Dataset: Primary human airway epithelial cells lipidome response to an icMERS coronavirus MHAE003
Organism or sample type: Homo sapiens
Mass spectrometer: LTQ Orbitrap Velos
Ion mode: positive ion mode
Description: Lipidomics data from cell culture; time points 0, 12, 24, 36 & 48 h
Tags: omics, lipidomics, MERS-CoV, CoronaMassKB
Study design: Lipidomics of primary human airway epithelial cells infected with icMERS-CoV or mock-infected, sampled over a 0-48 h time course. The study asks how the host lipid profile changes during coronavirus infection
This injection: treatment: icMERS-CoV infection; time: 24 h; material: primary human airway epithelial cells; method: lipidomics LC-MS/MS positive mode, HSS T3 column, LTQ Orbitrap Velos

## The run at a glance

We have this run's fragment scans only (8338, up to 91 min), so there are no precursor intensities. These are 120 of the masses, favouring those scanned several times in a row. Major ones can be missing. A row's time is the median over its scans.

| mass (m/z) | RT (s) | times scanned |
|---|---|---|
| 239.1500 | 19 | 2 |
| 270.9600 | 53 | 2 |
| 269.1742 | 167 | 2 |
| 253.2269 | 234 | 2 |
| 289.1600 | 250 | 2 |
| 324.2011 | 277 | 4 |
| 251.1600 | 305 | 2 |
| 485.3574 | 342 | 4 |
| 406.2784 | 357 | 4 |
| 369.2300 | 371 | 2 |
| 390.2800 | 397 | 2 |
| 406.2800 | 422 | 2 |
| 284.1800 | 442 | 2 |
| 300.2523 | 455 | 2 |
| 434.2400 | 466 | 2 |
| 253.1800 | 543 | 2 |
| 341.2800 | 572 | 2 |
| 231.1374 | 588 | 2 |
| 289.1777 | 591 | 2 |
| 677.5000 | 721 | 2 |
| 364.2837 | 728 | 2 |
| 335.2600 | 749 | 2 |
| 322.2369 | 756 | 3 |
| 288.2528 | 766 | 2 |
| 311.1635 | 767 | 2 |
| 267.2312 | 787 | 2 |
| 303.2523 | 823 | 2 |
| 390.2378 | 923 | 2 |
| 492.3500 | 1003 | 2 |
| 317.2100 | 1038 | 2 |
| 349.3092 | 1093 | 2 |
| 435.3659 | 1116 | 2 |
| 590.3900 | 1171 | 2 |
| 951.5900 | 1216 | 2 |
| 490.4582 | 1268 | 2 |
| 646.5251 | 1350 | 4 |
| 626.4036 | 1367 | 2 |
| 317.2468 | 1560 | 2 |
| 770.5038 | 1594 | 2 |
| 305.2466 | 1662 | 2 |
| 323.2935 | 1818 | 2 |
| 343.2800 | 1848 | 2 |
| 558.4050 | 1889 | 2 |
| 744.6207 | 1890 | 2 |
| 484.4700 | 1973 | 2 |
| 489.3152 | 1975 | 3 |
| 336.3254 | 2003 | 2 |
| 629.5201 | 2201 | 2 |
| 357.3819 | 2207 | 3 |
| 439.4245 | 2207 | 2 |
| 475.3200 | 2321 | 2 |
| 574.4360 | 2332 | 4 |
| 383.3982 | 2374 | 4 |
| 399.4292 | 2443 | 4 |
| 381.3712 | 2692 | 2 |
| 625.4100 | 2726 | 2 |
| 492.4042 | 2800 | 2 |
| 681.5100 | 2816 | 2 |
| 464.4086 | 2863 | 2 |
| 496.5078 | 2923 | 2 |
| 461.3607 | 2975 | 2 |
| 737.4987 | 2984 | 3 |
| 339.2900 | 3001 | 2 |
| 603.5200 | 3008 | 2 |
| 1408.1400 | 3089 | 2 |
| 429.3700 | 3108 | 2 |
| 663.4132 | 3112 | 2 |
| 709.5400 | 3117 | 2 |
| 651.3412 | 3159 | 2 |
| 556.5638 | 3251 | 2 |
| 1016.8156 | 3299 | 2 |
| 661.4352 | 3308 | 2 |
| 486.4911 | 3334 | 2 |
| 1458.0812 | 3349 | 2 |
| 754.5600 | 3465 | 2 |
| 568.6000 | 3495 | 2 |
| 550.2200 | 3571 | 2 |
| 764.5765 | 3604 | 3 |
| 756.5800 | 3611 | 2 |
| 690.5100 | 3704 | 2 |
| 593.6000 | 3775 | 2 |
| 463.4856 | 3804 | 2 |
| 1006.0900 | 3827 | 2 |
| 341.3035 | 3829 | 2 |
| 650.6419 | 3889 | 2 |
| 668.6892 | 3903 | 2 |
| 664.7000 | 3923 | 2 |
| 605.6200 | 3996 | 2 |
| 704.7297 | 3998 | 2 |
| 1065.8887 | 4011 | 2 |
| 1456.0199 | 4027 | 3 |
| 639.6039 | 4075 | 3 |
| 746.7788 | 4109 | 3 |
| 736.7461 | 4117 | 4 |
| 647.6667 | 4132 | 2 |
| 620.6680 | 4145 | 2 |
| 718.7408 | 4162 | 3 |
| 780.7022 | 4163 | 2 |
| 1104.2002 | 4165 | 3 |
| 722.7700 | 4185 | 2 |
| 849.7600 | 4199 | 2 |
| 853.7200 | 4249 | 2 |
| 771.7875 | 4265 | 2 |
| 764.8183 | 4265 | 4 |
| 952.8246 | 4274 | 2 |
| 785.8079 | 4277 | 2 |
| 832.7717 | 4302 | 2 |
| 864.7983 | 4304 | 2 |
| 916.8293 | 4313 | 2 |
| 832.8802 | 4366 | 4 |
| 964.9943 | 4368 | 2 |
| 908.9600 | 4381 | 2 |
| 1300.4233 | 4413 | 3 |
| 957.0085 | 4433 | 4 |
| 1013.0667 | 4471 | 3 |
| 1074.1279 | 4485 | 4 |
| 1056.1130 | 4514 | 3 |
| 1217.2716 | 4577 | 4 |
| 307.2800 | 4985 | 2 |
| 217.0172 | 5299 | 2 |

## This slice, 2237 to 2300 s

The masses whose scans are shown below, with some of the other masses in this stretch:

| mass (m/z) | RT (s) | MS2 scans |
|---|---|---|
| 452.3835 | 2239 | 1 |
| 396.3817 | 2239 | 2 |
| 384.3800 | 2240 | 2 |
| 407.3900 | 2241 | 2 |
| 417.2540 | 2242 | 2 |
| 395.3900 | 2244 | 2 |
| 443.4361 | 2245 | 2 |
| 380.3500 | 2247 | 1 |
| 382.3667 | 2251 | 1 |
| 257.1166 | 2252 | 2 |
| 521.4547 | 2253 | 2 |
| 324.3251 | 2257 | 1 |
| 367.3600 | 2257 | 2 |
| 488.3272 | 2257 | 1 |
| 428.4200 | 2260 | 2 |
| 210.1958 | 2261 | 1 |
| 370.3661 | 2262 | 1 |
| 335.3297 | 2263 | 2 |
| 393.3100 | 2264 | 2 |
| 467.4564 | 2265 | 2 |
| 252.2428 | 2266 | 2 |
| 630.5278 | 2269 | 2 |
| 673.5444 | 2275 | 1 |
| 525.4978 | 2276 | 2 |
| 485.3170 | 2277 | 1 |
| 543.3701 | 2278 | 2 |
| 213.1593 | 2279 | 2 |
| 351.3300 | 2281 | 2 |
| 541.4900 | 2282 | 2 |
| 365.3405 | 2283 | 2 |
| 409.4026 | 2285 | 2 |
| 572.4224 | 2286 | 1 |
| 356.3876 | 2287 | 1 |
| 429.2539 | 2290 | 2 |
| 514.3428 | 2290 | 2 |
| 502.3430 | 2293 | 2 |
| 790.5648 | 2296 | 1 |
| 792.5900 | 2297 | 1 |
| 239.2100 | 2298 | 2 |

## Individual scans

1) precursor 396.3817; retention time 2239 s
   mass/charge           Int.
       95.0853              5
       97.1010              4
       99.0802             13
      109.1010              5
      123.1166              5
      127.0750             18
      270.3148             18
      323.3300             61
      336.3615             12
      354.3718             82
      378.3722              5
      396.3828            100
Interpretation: C25H50NO2+; most likely C25H49NO2 as [M+H]+. No structure assigned.
Assigned peaks: 95.0853 C7H11+; 97.1010 C7H13+; 99.0802 C6H11O+; 109.1010 C8H13+; 123.1166 C9H15+; 127.0750 C7H11O2+; 270.3148 C18H40N+; 323.3300 C22H43O+ loss of C3H7NO; 336.3615 C23H46N+ loss of C2H4O2; 354.3718 C23H48NO+ loss of C2H2O; 378.3722 C25H48NO+ loss of H2O; 396.3828 precursor

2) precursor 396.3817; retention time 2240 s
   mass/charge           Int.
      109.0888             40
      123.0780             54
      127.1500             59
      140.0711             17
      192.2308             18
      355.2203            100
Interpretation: Ion formula C25H50NO2+; adduct and structure open. This scan alone may not settle the call. Much of the strong signal is not assigned to this ion.

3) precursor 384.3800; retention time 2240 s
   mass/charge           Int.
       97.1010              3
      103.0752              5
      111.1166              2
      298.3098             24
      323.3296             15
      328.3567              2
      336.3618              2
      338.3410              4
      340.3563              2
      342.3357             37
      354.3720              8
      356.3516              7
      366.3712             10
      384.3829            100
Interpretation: Tentative composition C24H50NO2+.
Assigned peaks: 97.1010 C7H13+; 103.0752 C5H11O2+; 111.1166 C8H15+; 298.3098 C19H40NO+ loss of C5H10O; 323.3296 C22H43O+ loss of C2H7NO; 328.3567 C21H46NO+ loss of C3H4O; 336.3618 C23H46N+ loss of CH4O2; 338.3410 C22H44NO+ loss of C2H6O; 340.3563 C22H46NO+ loss of C2H4O; 342.3357 C21H44NO2+ loss of C3H6; 354.3720 C23H48NO+ loss of CH2O; 356.3516 C22H46NO2+ loss of C2H4; 366.3712 C24H48NO+ loss of H2O; 384.3829 precursor

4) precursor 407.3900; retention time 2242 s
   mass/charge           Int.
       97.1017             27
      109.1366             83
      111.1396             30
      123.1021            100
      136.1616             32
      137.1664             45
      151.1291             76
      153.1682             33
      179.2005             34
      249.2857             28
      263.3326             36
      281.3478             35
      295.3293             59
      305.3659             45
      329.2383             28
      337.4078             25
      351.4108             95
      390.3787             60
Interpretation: Ion formula C27H51O2+; adduct and structure open. This scan alone may not settle the call. Much of the strong signal is not assigned to this ion.

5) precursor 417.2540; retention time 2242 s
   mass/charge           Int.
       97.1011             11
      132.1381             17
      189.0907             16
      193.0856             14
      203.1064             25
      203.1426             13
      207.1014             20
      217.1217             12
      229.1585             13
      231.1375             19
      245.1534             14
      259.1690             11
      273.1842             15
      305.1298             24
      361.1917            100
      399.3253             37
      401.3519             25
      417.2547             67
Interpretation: Precursor loses C4H8 to 361.1917. Low-mass fragments fit 132.1381 C7H18NO+, 97.1011 C7H13+.

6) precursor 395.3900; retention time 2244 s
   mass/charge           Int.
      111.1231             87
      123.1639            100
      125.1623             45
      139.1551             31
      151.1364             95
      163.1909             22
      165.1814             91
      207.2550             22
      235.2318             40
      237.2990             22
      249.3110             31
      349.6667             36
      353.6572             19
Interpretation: Ion formula C26H51O2+; adduct and structure open. This scan alone may not settle the call. Much of the strong signal is not assigned to this ion.

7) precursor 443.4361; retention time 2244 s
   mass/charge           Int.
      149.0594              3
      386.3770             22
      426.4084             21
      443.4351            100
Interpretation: Formula candidates: C30H55N2+ 0.86. The first would be C30H54N2 as [M+H]+. Under C30H55N2+: fragment formulas: 426.4084 C30H52N+, 386.3770 C27H48N+. Precursor loses NH3 to 426.4084.

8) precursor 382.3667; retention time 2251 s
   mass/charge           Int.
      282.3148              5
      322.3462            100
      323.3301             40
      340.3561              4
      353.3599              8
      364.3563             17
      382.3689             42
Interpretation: C24H48NO2+; most likely C24H47NO2 as [M+H]+. No structure assigned.
Assigned peaks: 282.3148 C19H40N+; 322.3462 C22H44N+ loss of C2H4O2; 323.3301 C22H43O+ loss of C2H5NO; 340.3561 C22H46NO+ loss of C2H2O; 364.3563 C24H46NO+ loss of H2O; 382.3689 precursor

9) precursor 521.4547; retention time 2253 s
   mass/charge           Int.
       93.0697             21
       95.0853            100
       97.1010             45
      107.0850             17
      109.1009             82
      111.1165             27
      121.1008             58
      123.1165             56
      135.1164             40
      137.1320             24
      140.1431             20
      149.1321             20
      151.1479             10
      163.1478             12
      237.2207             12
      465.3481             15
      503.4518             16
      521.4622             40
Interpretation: C33H61O4+; most likely C33H62O5 as [M+H-H2O]+. No structure assigned. Class: Glycerolipids.
Assigned peaks: 93.0697 C7H9+; 95.0853 C7H11+; 97.1010 C7H13+; 107.0850 C8H11+; 109.1009 C8H13+; 111.1165 C8H15+; 121.1008 C9H13+; 123.1165 C9H15+; 135.1164 C10H15+; 137.1320 C10H17+; 149.1321 C11H17+; 151.1479 C11H19+; 163.1478 C12H19+; 237.2207 C16H29O+

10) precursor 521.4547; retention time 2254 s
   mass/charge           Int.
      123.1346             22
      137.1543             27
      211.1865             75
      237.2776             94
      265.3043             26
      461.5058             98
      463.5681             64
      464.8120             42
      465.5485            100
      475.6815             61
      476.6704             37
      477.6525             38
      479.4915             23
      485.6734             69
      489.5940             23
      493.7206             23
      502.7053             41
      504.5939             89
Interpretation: Ion formula C33H61O4+; adduct and structure open. This scan alone may not settle the call.

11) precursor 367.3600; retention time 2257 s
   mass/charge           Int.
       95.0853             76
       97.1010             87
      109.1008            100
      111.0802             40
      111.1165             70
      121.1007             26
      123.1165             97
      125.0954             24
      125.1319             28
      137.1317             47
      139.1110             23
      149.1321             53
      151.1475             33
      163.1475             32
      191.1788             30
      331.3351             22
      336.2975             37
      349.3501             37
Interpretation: Precursor loses H2O to 349.3501. Low-mass fragments fit 163.1475 C12H19+, 151.1475 C11H19+, 149.1321 C11H17+, 137.1317 C10H17+, 125.1319 C9H17+, 123.1165 C9H15+, 121.1007 C9H13+, 111.1165 C8H15+, 109.1008 C8H13+, 97.1010 C7H13+, 95.0853 C7H11+.

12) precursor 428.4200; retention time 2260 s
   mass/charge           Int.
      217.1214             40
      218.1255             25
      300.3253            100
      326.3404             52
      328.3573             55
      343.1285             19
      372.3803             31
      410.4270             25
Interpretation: Formula candidates: C25H54N3O2+ 0.16.

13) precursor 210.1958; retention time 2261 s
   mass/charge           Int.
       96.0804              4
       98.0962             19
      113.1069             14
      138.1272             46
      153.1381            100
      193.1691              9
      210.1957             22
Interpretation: C12H24N3+; most likely C12H23N3 as [M+H]+. No structure assigned.
Assigned peaks: 96.0804 C6H10N+; 98.0962 C6H12N+; 113.1069 C6H13N2+ loss of C6H11N; 138.1272 C9H16N+ loss of C3H8N2; 153.1381 C9H17N2+ loss of C3H7N; 193.1691 C12H21N2+ loss of NH3; 210.1957 precursor

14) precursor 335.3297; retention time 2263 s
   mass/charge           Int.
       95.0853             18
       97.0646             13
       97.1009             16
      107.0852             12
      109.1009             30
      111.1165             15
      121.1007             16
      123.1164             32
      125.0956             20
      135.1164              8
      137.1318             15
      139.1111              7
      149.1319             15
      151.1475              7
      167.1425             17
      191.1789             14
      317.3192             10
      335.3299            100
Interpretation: Level 3: related to the [M+H-H2O]+ ion of Lactobacillic acid, CCCCCCC1CC1CCCCCCCCCC(=O)O, with +C4H8 (+56.0626 Da). Ion formula C23H43O+. Treat the relationship as a lead only.
Assigned peaks: 95.0853 C7H11+; 97.0646 C6H9O+; 97.1009 C7H13+; 107.0852 C8H11+; 109.1009 C8H13+; 111.1165 C8H15+; 121.1007 C9H13+; 123.1164 C9H15+; 125.0956 C8H13O+; 135.1164 C10H15+; 137.1318 C10H17+; 139.1111 C9H15O+; 149.1319 C11H17+; 151.1475 C11H19+; 167.1425 C11H19O+; 191.1789 C14H23+; 317.3192 C23H41+ loss of H2O; 335.3299 precursor

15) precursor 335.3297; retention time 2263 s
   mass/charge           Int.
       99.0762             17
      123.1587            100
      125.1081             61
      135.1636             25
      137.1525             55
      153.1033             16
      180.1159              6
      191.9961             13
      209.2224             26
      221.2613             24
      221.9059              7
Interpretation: Ion formula C23H43O+; adduct and structure open. This scan alone may not settle the call. Much of the strong signal is not assigned to this ion.

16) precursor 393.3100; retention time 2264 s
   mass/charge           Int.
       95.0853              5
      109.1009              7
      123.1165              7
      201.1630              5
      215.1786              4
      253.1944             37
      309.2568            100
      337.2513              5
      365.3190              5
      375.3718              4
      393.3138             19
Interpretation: Formula candidates: C23H41N2O3+ 0.15. Low-mass fragments fit 123.1165 C9H15+, 109.1009 C8H13+.

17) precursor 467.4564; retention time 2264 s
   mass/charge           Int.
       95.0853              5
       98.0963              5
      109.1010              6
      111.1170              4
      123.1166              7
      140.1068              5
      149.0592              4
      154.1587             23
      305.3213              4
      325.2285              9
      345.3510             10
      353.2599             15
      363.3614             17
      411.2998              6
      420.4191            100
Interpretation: Low-mass fragments fit 154.1587 C10H20N+, 123.1166 C9H15+, 109.1010 C8H13+, 95.0853 C7H11+.

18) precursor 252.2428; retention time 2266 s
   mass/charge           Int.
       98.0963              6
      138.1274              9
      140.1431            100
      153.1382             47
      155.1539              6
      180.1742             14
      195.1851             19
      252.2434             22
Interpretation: C15H30N3+; most likely C15H29N3 as [M+H]+. No structure assigned.
Assigned peaks: 98.0963 C6H12N+; 138.1274 C9H16N+; 140.1431 C9H18N+; 153.1382 C9H17N2+ loss of C6H13N; 155.1539 C9H19N2+ loss of C6H11N; 180.1742 C12H22N+ loss of C3H8N2; 195.1851 C12H23N2+ loss of C3H7N; 252.2434 precursor

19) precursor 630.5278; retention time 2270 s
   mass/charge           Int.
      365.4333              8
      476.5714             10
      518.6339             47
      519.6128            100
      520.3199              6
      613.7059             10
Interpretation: Reads as inorganic or metal-containing ion. This scan alone may not settle the call.

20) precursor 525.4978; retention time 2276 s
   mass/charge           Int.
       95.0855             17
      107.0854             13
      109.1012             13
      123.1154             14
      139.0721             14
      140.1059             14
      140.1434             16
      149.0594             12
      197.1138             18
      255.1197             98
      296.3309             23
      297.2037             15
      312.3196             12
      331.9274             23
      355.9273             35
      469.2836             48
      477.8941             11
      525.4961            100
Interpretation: Low-mass fragments fit 140.1434 C9H18N+, 109.1012 C8H13+, 107.0854 C8H11+, 95.0855 C7H11+.

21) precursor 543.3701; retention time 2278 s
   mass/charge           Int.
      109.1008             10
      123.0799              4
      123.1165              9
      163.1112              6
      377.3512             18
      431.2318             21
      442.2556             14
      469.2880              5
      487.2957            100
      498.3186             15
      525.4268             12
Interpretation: Low-mass fragments fit 123.1165 C9H15+, 109.1008 C8H13+.

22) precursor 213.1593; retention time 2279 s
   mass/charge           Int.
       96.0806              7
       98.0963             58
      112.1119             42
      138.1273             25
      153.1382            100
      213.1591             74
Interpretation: C11H21N2O2+; most likely C11H20N2O2 as [M+H]+. No structure assigned.
Assigned peaks: 96.0806 C6H10N+; 98.0963 C6H12N+; 112.1119 C7H14N+; 138.1273 C9H16N+ loss of C2H5NO2; 153.1382 C9H17N2+ loss of C2H4O2; 213.1591 precursor

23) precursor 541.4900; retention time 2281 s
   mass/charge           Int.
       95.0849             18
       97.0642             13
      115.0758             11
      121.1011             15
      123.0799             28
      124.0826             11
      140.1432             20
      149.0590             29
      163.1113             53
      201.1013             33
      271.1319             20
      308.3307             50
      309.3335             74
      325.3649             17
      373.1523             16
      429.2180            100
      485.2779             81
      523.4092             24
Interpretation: Low-mass fragments fit 140.1432 C9H18N+, 121.1011 C9H13+, 115.0758 C6H11O2+, 95.0849 C7H11+.

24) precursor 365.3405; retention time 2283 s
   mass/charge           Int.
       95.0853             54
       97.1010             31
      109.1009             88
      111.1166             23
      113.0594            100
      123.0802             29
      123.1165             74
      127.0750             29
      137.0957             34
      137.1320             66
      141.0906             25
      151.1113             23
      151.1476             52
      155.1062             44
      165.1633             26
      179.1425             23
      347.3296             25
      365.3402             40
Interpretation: Ion formula C24H45O2+; adduct and structure open.
Assigned peaks: 95.0853 C7H11+; 97.1010 C7H13+; 109.1009 C8H13+; 111.1166 C8H15+; 113.0594 C6H9O2+; 123.0802 C8H11O+; 123.1165 C9H15+; 127.0750 C7H11O2+; 137.0957 C9H13O+; 137.1320 C10H17+; 141.0906 C8H13O2+; 151.1113 C10H15O+; 151.1476 C11H19+; 155.1062 C9H15O2+; 165.1633 C12H21+; 179.1425 C12H19O+; 347.3296 C24H43O+ loss of H2O; 365.3402 precursor

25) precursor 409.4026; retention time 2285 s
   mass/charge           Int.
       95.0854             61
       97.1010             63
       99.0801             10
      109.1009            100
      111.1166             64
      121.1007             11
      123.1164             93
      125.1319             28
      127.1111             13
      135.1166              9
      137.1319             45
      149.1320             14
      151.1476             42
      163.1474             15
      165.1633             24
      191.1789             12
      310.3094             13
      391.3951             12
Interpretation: C27H53O2+; most likely C27H52O2 as [M+H]+. No structure assigned.
Assigned peaks: 95.0854 C7H11+; 97.1010 C7H13+; 99.0801 C6H11O+; 109.1009 C8H13+; 111.1166 C8H15+; 121.1007 C9H13+; 123.1164 C9H15+; 125.1319 C9H17+; 127.1111 C8H15O+; 135.1166 C10H15+; 137.1319 C10H17+; 149.1320 C11H17+; 151.1476 C11H19+; 163.1474 C12H19+; 165.1633 C12H21+; 191.1789 C14H23+; 391.3951 C27H51O+ loss of H2O

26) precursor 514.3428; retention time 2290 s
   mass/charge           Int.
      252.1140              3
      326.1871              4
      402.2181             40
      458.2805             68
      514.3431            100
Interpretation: Formula candidates: C31H49NO3P+ 0.14. Precursor loses C4H8 to 458.2805.

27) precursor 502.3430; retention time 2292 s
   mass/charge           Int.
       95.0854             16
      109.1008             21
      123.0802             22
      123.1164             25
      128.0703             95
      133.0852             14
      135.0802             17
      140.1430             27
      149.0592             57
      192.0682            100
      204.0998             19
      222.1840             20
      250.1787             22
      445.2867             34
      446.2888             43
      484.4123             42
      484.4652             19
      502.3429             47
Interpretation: Low-mass fragments fit 140.1430 C9H18N+, 123.1164 C9H15+, 109.1008 C8H13+, 95.0854 C7H11+.

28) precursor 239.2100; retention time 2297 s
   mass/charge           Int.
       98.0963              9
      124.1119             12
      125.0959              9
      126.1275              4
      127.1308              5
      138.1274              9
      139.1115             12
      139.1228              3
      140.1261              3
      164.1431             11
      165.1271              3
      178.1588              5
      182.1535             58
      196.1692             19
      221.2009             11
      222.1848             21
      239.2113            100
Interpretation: Ion formula C14H27N2O+; adduct and structure open.
Assigned peaks: 98.0963 C6H12N+; 124.1119 C8H14N+; 125.0959 C8H13O+; 126.1275 C8H16N+; 138.1274 C9H16N+; 139.1115 C9H15O+; 139.1228 C8H15N2+; 164.1431 C11H18N+ loss of C3H9NO; 165.1271 C11H17O+ loss of C3H10N2; 178.1588 C12H20N+ loss of C2H7NO; 182.1535 C11H20NO+ loss of C3H7N; 196.1692 C12H22NO+ loss of C2H5N; 221.2009 C14H25N2+ loss of H2O; 222.1848 C14H24NO+ loss of NH3; 239.2113 precursor

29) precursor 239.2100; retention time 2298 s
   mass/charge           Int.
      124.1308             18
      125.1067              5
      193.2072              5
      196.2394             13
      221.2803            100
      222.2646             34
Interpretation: Ion formula C14H27N2O+; adduct and structure open. This scan alone may not settle the call. Much of the strong signal is not assigned to this ion.

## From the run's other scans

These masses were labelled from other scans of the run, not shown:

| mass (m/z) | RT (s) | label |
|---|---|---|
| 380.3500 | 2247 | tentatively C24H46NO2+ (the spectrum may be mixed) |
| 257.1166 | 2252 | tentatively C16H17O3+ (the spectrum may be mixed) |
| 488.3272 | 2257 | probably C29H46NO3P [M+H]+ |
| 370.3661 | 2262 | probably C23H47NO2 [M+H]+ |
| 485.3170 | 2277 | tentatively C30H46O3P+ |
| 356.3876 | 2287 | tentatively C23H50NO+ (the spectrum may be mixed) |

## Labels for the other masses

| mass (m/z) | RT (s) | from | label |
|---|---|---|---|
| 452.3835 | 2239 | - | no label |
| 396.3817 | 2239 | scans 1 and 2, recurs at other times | probably C25H49NO2 [M+H]+ (perhaps background, or a peak's tail) |
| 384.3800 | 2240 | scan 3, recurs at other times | tentatively C24H50NO2+ (perhaps background, or a peak's tail) |
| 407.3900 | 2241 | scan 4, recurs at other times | probably C27H51O2+ (the spectrum may be mixed) (perhaps background, or a peak's tail) |
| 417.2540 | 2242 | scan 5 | no label |
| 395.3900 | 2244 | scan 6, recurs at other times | probably C26H51O2+ (the spectrum may be mixed) (perhaps background, or a peak's tail) |
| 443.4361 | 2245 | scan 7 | no label |
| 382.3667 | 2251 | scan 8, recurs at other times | probably C24H47NO2 [M+H]+ (perhaps background, or a peak's tail) |
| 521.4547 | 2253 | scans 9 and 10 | probably C33H62O5 [M+H-H2O]+ |
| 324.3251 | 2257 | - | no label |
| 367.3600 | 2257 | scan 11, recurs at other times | no label (perhaps background, or a peak's tail) |
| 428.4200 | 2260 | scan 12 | no label |
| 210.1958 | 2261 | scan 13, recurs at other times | probably C12H23N3 [M+H]+ (perhaps background, or a peak's tail) |
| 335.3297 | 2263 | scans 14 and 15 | C23H43O+ |
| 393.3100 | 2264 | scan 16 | no label |
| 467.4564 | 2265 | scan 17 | no label |
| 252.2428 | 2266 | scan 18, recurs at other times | probably C15H29N3 [M+H]+ (perhaps background, or a peak's tail) |
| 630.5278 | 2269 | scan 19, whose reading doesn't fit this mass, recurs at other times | no label (perhaps background, or a peak's tail) |
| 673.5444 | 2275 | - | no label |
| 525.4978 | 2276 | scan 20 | no label |
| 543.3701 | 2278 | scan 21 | no label |
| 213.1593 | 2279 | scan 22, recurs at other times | probably C11H20N2O2 [M+H]+ (perhaps background, or a peak's tail) |
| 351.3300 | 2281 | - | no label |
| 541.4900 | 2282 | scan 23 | no label |
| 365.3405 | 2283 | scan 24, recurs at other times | C24H45O2+ (perhaps background, or a peak's tail) |
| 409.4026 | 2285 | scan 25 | probably C27H52O2 [M+H]+ |
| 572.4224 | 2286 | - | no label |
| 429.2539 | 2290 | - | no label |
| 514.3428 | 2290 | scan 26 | no label |
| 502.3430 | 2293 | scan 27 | no label |
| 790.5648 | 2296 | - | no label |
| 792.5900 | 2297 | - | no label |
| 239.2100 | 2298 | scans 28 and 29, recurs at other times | C14H27N2O+ (perhaps background, or a peak's tail) |